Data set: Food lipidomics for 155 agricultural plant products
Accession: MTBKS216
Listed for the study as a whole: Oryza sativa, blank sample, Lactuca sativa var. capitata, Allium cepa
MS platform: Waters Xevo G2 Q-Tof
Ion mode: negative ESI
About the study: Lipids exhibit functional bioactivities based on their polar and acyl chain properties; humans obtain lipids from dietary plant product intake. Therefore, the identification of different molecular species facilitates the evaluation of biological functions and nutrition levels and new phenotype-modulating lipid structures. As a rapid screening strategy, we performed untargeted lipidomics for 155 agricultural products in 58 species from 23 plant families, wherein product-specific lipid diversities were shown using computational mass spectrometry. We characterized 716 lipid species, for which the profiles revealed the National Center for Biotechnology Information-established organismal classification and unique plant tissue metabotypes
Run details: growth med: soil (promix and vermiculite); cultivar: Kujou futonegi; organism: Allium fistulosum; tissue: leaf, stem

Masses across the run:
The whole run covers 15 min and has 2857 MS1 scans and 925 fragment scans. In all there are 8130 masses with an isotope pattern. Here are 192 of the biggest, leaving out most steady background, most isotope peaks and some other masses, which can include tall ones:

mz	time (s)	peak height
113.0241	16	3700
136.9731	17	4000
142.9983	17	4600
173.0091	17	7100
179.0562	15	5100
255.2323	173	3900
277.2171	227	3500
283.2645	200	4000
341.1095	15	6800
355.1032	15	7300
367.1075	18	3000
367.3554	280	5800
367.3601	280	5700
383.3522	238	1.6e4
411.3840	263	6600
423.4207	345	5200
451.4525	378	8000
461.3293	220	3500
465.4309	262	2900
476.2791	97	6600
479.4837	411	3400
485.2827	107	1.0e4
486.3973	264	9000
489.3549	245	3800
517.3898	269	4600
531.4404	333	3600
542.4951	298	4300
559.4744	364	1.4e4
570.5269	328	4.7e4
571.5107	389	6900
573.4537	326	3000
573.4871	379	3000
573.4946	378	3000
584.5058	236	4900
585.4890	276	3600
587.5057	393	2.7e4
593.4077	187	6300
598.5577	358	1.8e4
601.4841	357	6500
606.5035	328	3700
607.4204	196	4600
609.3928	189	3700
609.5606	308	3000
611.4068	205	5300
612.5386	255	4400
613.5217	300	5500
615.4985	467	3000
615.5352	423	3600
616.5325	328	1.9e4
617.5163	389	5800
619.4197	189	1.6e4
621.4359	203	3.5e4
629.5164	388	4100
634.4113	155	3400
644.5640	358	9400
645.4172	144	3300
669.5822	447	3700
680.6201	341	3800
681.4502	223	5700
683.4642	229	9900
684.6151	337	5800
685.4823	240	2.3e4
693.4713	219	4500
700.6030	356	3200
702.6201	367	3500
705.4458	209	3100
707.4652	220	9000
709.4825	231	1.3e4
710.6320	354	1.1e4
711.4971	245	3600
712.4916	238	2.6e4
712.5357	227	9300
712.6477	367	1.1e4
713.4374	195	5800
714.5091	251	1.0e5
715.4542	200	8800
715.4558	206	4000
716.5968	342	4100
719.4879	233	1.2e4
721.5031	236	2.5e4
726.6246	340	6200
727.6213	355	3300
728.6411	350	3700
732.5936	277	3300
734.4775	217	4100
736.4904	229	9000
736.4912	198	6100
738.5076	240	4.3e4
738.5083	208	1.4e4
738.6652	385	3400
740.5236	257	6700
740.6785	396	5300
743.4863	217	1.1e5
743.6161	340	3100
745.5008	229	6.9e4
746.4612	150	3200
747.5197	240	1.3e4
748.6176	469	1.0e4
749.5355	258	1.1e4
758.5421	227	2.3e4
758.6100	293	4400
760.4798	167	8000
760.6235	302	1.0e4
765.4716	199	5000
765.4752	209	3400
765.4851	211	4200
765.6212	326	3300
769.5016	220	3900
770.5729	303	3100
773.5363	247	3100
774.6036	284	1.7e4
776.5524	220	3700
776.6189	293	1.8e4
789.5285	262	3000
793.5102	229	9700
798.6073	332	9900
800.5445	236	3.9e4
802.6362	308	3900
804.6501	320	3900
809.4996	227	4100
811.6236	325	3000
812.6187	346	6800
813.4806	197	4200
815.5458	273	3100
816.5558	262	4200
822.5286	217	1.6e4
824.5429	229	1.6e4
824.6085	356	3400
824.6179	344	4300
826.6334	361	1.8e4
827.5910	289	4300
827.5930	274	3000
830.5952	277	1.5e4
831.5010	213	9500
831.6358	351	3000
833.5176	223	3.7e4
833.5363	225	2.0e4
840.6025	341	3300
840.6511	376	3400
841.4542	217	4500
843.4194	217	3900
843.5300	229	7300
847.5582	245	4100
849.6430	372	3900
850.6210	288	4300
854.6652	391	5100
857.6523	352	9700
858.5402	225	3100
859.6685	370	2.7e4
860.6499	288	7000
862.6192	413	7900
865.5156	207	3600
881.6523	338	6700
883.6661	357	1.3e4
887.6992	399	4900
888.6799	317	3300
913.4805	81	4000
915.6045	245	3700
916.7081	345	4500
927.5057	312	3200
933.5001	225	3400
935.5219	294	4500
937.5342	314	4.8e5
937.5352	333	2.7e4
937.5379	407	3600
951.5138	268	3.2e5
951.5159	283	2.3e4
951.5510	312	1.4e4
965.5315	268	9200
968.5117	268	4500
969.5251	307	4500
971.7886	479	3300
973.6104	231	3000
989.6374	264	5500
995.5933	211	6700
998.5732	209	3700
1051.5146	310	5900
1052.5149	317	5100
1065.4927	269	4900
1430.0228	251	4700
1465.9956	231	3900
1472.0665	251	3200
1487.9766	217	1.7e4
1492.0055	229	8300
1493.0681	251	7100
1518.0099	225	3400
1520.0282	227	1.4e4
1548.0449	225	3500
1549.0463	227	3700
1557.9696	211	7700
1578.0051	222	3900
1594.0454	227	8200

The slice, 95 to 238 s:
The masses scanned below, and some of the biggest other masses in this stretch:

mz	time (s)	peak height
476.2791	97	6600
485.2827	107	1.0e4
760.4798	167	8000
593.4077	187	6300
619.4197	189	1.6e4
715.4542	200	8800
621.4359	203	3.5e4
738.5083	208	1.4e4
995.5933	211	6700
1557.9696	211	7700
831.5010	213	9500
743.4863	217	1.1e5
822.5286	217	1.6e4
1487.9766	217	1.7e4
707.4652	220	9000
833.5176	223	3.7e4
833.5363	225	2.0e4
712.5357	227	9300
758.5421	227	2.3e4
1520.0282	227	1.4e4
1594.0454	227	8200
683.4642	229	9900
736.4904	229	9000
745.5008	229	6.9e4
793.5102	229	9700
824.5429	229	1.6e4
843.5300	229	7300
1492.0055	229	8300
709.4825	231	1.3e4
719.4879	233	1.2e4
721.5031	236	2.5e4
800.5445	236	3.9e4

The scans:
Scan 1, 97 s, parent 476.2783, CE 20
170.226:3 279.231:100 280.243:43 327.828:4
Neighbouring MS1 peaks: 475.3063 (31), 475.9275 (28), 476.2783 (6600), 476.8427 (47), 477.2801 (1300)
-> Likely the lipid LPE 18:2 (C23H44NO7P, [M-H]-). Confidence 0.82.
Annotated peaks:
279.231 = C18H31O2- (loss of C5H12NO5P)

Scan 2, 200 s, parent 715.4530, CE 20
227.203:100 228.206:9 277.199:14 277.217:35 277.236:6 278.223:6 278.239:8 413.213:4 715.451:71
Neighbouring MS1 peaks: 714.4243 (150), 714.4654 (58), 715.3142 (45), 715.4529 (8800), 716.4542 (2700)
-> Ion C38H68O10P-, likely [M-H]- of C38H69O10P; structure open. Confidence 0.87. Class: Glycerophospholipids.
Annotated peaks:
715.451 = C38H68O10P- precursor
277.236 = C15H33O4-
277.217 = C18H29O2-
277.199 = C14H29O5-
227.203 = C14H27O2-

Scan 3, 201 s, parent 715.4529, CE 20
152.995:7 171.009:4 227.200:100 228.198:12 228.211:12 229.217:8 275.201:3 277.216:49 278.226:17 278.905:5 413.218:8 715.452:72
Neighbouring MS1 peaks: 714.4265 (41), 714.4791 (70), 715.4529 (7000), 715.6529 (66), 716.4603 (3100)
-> PG 14:0_18:3, C38H69O10P, [M-H]-; phosphatidylglycerol (or its isomer BMP) by its class-specific fragments.
Annotated peaks:
715.452 = C38H68O10P- precursor
278.226 = C18H30O2-•
277.216 = C18H29O2-
229.217 = C14H29O2-
227.200 = C14H27O2-
152.995 = C3H6O5P-

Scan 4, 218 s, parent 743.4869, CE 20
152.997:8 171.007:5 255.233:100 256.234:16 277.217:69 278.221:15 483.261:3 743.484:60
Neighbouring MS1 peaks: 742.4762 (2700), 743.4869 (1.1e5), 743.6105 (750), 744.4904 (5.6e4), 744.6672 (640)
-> phosphatidylglycerol (or its isomer BMP); PG 16:0_18:3; C40H73O10P; [M-H]-.
Annotated peaks:
743.484 = C40H72O10P- precursor
277.217 = C18H29O2-
255.233 = C16H31O2-
171.007 = C3H8O6P-
152.997 = C3H6O5P-

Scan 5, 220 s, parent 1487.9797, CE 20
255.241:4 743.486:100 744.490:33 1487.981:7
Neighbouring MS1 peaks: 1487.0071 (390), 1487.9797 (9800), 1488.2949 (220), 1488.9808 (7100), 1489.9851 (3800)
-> Elutes with scan 4, and together they fit one molecule, C40H73O10P, as [M-H]- there and [2M-H]- here. So this ion is probably C80H145O20P2-.

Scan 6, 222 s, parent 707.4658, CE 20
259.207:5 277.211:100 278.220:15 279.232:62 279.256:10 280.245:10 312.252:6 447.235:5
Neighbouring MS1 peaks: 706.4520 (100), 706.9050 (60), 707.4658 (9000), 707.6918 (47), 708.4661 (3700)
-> The ion is C40H68O8P-. A better scan would help confirm this.

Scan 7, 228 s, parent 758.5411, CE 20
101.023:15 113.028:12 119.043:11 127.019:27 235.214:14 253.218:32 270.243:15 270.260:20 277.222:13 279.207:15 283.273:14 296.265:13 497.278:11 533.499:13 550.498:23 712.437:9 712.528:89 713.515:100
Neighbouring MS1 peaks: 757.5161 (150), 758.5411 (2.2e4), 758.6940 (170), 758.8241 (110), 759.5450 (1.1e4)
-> The ion is C41H76NO11-. Confidence 0.96. Class: Sphingolipids. A better scan would help confirm this.
Annotated peaks:
713.515 = C40H73O10- (loss of CH3NO)
550.498 = C38H64NO-
533.499 = C38H63N-•
270.243 = C16H32NO2-
253.218 = C16H29O2-
101.023 = C4H5O3-

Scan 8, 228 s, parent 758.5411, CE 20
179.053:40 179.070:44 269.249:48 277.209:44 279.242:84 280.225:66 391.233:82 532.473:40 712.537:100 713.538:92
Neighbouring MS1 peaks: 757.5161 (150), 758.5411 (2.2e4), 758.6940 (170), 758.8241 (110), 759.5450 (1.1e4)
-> The ion is C41H76NO11-.

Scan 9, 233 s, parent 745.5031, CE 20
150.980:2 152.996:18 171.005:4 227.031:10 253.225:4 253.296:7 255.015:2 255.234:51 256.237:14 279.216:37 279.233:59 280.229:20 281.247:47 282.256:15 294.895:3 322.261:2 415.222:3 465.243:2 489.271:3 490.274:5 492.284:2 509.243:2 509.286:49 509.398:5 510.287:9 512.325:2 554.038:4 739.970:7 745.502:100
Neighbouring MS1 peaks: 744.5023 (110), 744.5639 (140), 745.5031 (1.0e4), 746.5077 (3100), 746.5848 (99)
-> The fragments point to phosphatidylglycerol (or its isomer BMP): PG 16:0_18:2, C40H75O10P, [M-H]-.
Annotated peaks:
745.502 = C40H74O10P- precursor
509.398 = C27H58O6P-
509.286 = C24H46O9P-
415.222 = C21H36O6P-
281.247 = C18H33O2-
279.233 = C18H31O2-
279.216 = C14H31O5-
255.234 = C16H31O2-
227.031 = C6H12O7P-
171.005 = C3H8O6P-
152.996 = C3H6O5P-

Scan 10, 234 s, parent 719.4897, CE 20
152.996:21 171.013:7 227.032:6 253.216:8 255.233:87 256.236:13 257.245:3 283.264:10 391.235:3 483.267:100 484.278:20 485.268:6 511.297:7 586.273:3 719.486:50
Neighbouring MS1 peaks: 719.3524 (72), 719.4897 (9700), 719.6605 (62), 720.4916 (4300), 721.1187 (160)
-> Fragments are those of a phosphatidylglycerol (or its isomer BMP). Mass fits PG 16:0_16:1, C38H73O10P, as [M-H]-.
Annotated peaks:
719.486 = C38H72O10P- precursor
283.264 = C18H35O2-
255.233 = C16H31O2-
253.216 = C16H29O2-
227.032 = C6H12O7P-
152.996 = C3H6O5P-

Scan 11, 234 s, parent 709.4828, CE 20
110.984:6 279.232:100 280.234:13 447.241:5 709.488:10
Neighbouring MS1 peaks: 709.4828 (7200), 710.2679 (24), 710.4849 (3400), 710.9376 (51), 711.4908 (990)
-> [M-H]- of *OCC(COP(=O)(O)OC)O* with * = 2 chains, 36:4 in total, C40H71O8P; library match, given at the level the spectrum supports.
Annotated peaks:
709.488 = C40H70O8P- precursor
279.232 = C18H31O2-

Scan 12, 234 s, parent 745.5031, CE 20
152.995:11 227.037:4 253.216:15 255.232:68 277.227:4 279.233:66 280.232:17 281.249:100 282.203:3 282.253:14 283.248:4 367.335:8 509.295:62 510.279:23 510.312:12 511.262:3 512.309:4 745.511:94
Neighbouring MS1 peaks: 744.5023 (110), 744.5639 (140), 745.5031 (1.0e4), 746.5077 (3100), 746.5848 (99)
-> [M-H]- of PG 16:0_18:2, C40H75O10P (rule-based lipid annotation).
Annotated peaks:
510.312 = C28H47O6P-•
367.335 = C27H43-
281.249 = C18H33O2-
279.233 = C18H31O2-
255.232 = C16H31O2-
253.216 = C16H29O2-
152.995 = C3H6O5P-

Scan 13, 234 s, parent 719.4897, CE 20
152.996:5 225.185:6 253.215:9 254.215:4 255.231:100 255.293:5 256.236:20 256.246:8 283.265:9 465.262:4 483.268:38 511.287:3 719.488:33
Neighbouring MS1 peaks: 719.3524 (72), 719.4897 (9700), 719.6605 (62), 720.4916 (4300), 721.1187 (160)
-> Lipid: PG 32:1 (C38H73O10P, [M-H]-).
Annotated peaks:
719.488 = C38H72O10P- precursor
283.265 = C18H35O2-
255.231 = C16H31O2-
253.215 = C16H29O2-
225.185 = C14H25O2-
152.996 = C3H6O5P-

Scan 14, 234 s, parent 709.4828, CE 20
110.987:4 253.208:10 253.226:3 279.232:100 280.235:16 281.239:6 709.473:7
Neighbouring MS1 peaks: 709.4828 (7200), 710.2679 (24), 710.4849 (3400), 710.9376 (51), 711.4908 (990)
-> Ion C40H70O8P-, likely [M-H]- of C40H71O8P; structure open. Confidence 0.98. Class: Glycerophospholipids.
Annotated peaks:
709.473 = C40H70O8P- precursor
279.232 = C18H31O2-
Structure candidates for C40H71O8P [M-H]-, most likely first:
CCC=CCC=CCC=CCCCCCCCC(=O)OC(COC(=O)CCCCCCCC=CCCCCCCCC)COP(=O)(O)OC: 25%
CCC=CCC=CCC=CCCCCCCCCCC(=O)OC(COC(=O)CCCCCCCC=CCCCCCC)COP(=O)(O)OC: 7%
CCCCC=CCC=CCCCCCCCC(=O)OCC(COP(=O)(O)OCC)OC(=O)CCCCCCCC=CCC=CCCCCC: 6%
CCCC=CCC=CCCCCCCCC(=O)OCC(COP(=O)(O)OCCC)OC(=O)CCCCCCCC=CCC=CCCCCC: 4%
something else: 58%

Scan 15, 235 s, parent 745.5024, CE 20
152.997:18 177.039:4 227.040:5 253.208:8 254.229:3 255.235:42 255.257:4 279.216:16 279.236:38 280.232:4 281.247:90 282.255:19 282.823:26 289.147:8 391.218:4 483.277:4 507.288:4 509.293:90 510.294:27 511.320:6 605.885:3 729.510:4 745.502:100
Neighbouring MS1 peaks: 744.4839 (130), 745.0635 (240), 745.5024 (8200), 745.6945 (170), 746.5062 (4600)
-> Ion formula probably C40H74O10P-. A better scan would help confirm this.

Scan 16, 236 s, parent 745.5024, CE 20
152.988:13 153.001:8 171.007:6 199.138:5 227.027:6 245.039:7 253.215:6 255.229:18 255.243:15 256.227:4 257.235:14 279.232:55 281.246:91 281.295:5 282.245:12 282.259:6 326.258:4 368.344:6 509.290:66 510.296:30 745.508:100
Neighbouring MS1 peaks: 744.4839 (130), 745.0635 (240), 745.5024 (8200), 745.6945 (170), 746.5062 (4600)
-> No confident formula. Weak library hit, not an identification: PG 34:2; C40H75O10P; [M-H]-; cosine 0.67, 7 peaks.

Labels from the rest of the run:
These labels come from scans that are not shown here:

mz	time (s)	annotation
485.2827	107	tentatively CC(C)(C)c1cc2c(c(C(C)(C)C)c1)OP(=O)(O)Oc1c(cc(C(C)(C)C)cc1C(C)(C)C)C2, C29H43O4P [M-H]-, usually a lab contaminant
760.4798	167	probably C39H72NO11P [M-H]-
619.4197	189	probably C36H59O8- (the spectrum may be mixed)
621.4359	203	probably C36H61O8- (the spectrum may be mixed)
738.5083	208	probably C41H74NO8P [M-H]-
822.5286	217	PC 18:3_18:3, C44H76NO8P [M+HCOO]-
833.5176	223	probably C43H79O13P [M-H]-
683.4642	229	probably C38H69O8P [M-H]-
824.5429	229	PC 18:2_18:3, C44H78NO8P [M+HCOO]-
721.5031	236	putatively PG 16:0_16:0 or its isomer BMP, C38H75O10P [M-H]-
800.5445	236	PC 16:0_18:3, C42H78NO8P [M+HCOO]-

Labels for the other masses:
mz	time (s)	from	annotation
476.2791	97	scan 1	likely LPE 18:2, C23H44NO7P [M-H]-
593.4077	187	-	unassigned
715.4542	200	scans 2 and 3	PG 14:0_18:3 or its isomer BMP, C38H69O10P [M-H]-
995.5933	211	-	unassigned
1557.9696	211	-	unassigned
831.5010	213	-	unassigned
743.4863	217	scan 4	PG 16:0_18:3 or its isomer BMP, C40H73O10P [M-H]-
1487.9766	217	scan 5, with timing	probably [2M-H]- of the molecule that gives 743.4863 (PG 16:0_18:3 or its isomer BMP)
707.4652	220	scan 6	probably C40H68O8P-
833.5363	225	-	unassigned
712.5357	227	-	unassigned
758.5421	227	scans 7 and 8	probably C41H76NO11-
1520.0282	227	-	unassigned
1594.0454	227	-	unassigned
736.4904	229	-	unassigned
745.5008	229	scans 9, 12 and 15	PG 16:0_18:2 or its isomer BMP, C40H75O10P [M-H]-
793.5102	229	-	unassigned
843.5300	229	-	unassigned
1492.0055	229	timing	probably [2M-H]- of the molecule that gives 745.5008 (PG 16:0_18:2 or its isomer BMP)
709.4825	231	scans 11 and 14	probably C40H71O8P [M-H]-
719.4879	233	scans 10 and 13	PG 16:0_16:1 or its isomer BMP, C38H73O10P [M-H]-

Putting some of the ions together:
- At 217 s, 2 masses probably come from one molecule, PG 16:0_18:3 or its isomer BMP (C40H73O10P): 743.4863 [M-H]- and 1487.9766 [2M-H]-.
- At 229 s, 2 masses probably come from one molecule, PG 16:0_18:2 or its isomer BMP (C40H75O10P): 745.5008 [M-H]- and 1492.0055 [2M-H]-.